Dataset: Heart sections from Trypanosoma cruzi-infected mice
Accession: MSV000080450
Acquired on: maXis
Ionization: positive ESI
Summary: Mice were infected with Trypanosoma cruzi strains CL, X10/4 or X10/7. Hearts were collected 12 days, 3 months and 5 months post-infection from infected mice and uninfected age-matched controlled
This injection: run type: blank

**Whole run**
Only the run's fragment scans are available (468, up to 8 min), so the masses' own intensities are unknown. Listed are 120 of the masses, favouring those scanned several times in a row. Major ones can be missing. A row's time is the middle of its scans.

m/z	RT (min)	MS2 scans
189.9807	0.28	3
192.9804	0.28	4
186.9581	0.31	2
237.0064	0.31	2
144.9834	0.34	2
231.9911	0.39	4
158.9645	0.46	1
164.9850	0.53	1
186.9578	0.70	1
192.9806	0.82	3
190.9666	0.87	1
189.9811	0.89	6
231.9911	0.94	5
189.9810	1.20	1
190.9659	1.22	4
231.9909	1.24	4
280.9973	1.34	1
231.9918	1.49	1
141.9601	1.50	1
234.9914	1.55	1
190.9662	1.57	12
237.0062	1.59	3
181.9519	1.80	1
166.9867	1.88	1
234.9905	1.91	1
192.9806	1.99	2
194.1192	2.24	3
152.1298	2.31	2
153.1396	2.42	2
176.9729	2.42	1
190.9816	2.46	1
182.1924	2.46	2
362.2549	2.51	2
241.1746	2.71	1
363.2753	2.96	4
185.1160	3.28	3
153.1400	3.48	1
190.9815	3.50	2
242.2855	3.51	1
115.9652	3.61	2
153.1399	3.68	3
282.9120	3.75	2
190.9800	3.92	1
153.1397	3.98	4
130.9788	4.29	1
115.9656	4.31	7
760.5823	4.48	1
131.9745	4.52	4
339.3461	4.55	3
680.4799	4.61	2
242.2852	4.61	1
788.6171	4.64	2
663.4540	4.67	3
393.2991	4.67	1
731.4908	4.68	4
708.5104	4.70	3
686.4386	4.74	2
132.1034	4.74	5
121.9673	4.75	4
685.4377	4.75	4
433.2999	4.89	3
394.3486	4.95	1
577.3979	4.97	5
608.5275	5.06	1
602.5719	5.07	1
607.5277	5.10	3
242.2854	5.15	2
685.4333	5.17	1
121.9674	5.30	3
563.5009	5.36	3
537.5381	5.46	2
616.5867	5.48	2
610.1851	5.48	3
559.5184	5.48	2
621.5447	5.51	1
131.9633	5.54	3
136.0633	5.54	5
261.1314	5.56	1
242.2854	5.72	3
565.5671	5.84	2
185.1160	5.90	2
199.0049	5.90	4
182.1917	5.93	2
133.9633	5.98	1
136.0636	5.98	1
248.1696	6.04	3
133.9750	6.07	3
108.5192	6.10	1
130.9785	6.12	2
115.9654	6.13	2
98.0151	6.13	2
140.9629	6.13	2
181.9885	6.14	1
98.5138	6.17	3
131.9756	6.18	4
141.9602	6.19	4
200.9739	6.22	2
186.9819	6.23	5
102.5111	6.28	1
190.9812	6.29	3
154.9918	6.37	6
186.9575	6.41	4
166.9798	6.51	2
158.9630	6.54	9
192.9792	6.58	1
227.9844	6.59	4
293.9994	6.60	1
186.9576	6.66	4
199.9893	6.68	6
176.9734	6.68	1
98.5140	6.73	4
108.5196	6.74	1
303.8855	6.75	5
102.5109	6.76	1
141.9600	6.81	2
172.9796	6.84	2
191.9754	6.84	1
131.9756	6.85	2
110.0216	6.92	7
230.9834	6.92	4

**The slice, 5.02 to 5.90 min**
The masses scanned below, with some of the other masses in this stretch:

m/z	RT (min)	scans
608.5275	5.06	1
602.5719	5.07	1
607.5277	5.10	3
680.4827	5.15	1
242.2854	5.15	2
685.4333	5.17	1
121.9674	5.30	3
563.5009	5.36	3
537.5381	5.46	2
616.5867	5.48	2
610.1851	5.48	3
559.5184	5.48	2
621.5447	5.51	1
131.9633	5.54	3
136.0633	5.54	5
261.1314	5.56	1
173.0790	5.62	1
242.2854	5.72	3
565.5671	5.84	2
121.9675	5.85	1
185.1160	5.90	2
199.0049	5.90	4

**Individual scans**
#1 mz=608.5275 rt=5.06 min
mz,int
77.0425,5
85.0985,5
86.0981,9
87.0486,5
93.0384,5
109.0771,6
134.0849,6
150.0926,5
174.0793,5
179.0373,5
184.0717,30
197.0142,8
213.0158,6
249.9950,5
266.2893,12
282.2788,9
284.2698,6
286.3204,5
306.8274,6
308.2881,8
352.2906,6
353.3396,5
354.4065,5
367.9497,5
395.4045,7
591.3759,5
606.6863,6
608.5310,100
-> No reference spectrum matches. Formula: undetermined.

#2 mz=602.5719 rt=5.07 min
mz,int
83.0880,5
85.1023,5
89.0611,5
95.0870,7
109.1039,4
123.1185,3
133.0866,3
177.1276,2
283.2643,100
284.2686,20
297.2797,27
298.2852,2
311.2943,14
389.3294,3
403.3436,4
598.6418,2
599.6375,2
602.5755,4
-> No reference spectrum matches. Tentative formulas, best first: C36H76NO5+, score 0.73. Top candidate: [M+NH4]+ of C36H72O5. Under C36H76NO5+: peaks explained: 403.3436 C23H47O5+, 311.2943 C20H39O2+, 297.2797 C19H37O2+, 283.2643 C18H35O2+, 95.0870 C7H11+, 85.1023 C6H13+.

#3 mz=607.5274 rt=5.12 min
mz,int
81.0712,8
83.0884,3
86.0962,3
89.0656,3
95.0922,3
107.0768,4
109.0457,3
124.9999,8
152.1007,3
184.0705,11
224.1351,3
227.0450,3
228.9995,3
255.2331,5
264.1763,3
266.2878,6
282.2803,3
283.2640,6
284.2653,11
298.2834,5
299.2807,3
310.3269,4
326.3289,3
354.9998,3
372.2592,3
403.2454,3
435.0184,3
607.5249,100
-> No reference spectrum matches. Formula: undetermined.

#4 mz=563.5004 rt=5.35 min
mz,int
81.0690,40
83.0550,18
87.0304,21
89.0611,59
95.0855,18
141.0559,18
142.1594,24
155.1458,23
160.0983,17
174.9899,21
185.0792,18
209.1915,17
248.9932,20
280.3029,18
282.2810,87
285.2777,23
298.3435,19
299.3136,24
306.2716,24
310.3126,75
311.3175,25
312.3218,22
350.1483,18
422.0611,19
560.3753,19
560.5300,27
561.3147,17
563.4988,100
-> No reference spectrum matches. Formula: undetermined.

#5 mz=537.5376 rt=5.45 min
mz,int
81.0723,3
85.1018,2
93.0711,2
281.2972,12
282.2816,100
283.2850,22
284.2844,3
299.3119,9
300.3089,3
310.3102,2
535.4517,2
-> Likely N-[2-(hexadecanoylamino)ethyl]hexadecanamide, CCCCCCCCCCCCCCCC(=O)NCCNC(=O)CCCCCCCCCCCCCCC or a close isomer (C34H68N2O2, [M+H]+). Estimated probability 0.71. Likely class: Fatty Acyls.
Peaks: m/z 282.2816 C18H36NO+; m/z 281.2972 C18H37N2+

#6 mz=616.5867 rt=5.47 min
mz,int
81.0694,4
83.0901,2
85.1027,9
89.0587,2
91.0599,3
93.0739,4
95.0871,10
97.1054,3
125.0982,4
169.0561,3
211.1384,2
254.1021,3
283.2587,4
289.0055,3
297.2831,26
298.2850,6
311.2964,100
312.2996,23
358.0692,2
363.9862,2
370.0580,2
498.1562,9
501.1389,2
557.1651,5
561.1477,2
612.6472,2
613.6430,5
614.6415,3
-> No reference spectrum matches. Tentative formulas, best first: C37H78NO5+, score 0.59. Top candidate: [M+NH4]+ of C37H74O5. Under C37H78NO5+: fragments: 311.2964 C20H39O2+, 95.0871 C7H11+, 85.1027 C6H13+.

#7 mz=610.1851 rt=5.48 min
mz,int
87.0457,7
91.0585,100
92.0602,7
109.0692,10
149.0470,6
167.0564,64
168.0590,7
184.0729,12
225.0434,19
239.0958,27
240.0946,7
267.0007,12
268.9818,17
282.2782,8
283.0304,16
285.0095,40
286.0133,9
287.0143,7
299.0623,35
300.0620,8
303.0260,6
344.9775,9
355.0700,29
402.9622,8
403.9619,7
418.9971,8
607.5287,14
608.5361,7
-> Likely siloxane background ion. Estimated probability 0.95.

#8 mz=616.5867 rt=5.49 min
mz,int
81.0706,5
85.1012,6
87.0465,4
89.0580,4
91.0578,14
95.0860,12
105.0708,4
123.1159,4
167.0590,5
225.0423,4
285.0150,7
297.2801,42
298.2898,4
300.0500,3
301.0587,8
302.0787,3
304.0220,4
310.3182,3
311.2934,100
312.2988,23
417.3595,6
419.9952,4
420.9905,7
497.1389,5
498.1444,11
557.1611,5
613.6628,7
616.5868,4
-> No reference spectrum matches. Formula: undetermined.

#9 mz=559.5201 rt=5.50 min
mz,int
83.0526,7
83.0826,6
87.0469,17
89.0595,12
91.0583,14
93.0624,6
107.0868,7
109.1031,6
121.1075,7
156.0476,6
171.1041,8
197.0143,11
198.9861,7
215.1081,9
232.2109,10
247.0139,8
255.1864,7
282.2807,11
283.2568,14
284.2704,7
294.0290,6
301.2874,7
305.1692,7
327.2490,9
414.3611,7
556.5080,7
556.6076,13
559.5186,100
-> Comes out with scan 5, and together they fit one molecule, C34H68N2O2, as [M+H]+ there and [M+Na]+ here. That would make the ion C34H68N2NaO2+.

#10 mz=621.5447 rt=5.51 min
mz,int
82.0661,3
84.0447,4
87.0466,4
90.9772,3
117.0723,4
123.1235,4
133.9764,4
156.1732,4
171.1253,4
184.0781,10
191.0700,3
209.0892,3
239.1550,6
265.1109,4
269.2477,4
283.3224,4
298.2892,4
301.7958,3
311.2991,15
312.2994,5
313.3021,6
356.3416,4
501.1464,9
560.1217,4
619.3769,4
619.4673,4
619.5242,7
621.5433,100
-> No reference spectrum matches. Formula: undetermined.

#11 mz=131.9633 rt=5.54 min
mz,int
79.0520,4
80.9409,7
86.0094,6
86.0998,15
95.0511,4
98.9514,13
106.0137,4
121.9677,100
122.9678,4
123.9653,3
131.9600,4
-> Likely inorganic or metal-containing ion. This scan alone may not settle the call. Estimated probability 0.74.

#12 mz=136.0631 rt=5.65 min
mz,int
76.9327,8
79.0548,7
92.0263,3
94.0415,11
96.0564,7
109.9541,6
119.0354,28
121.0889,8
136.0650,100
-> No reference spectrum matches. Formula: undetermined. Mass differences fit NH3 to 119.0354.

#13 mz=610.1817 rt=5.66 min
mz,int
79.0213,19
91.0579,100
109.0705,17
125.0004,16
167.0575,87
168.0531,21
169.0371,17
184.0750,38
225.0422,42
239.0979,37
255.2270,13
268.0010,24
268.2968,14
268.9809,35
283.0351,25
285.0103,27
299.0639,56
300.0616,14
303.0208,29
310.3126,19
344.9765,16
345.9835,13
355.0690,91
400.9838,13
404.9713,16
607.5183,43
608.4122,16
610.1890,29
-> Likely siloxane background ion. This scan alone may not settle the call. Estimated probability 0.91.

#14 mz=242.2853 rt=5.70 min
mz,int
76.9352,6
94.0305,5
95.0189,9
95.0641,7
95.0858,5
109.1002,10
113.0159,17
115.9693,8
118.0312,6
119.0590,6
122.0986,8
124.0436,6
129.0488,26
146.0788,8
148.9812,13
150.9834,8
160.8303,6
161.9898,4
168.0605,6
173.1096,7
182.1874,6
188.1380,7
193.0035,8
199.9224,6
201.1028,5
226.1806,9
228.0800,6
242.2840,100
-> Best ion formula, uncertain: C16H36N+. This scan alone may not settle the call.

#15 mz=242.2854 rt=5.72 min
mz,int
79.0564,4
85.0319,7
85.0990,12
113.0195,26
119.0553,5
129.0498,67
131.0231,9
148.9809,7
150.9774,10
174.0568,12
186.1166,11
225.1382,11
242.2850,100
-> Best ion formula, uncertain: C16H36N+. This scan alone may not settle the call. Much of the strong signal is not assigned to this ion.

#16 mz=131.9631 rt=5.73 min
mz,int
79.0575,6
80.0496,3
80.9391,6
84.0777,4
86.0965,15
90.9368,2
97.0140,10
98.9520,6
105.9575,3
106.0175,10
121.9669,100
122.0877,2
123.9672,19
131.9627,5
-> Likely inorganic or metal-containing ion. Estimated probability 0.80.

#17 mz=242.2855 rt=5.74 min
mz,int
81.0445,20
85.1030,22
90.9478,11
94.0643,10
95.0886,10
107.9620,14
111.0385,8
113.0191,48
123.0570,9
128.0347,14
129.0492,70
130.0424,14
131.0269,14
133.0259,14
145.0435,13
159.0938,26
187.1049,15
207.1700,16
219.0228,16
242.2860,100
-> Best ion formula, uncertain: C16H36N+. This scan alone may not settle the call. Much of the strong signal is not assigned to this ion.

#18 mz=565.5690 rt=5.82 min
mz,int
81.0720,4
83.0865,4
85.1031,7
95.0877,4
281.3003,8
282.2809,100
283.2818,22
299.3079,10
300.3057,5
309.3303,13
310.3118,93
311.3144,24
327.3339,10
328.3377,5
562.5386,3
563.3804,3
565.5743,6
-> Likely N-[2-(hexadecanoylamino)ethyl]octadecanamide, CCCCCCCCCCCCCCCCCC(=O)NCCNC(=O)CCCCCCCCCCCCCCC or a close isomer (C36H72N2O2, [M+H]+). Estimated probability 0.73. Likely class: Fatty Acyls. This scan alone may not settle the call.
Peaks: m/z 310.3118 C20H40NO+; m/z 299.3079 C18H39N2O+; m/z 282.2809 C18H36NO+; m/z 83.0865 C6H11+

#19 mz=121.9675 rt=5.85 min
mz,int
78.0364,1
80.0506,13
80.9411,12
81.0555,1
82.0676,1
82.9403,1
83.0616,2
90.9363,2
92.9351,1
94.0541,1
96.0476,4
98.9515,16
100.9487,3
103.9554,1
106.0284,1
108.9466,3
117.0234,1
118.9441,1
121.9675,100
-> Likely inorganic or metal-containing ion. Estimated probability 0.80.

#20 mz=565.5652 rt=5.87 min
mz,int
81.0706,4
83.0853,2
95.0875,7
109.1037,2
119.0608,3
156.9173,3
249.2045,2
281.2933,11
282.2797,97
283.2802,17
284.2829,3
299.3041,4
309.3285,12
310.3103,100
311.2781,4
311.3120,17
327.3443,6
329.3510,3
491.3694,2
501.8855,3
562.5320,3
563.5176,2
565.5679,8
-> Likely N-[2-(hexadecanoylamino)ethyl]octadecanamide, CCCCCCCCCCCCCCCCCC(=O)NCCNC(=O)CCCCCCCCCCCCCCC or a close isomer (C36H72N2O2, [M+H]+). Estimated probability 0.71.
Peaks: m/z 565.5679 C36H73N2O2+ (precursor); m/z 310.3103 C20H40NO+; m/z 309.3285 C20H41N2+; m/z 299.3041 C18H39N2O+; m/z 282.2797 C18H36NO+; m/z 281.2933 C18H37N2+

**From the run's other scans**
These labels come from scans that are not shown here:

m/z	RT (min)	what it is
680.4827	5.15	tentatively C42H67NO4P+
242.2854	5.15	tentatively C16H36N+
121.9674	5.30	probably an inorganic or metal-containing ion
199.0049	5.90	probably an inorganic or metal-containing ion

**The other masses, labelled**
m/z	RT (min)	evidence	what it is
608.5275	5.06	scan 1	unknown
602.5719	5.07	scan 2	unknown
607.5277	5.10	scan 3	unknown
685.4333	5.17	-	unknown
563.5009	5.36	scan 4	unknown
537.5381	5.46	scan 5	likely N-[2-(hexadecanoylamino)ethyl]hexadecanamide or an isomer, C34H68N2O2 [M+H]+, usually a lab contaminant
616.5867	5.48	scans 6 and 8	unknown
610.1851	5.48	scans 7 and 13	probably a siloxane background ion
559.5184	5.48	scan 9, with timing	probably [M+Na]+ of the molecule that gives 537.5381 (likely N-[2-(hexadecanoylamino)ethyl]hexadecanamide or an isomer), usually a lab contaminant
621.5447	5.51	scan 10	unknown
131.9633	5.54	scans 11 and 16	probably an inorganic or metal-containing ion
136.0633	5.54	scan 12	unknown
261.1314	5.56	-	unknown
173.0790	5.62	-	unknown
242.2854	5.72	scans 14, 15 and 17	tentatively C16H36N+
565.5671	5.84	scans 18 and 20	likely N-[2-(hexadecanoylamino)ethyl]octadecanamide or an isomer, C36H72N2O2 [M+H]+, usually a lab contaminant
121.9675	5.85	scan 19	probably an inorganic or metal-containing ion
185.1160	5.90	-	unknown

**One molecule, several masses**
- At 5.46 min, 2 masses probably come from one molecule, likely N-[2-(hexadecanoylamino)ethyl]hexadecanamide or an isomer (C34H68N2O2), usually a lab contaminant: 537.5381 [M+H]+ and 559.5184 [M+Na]+.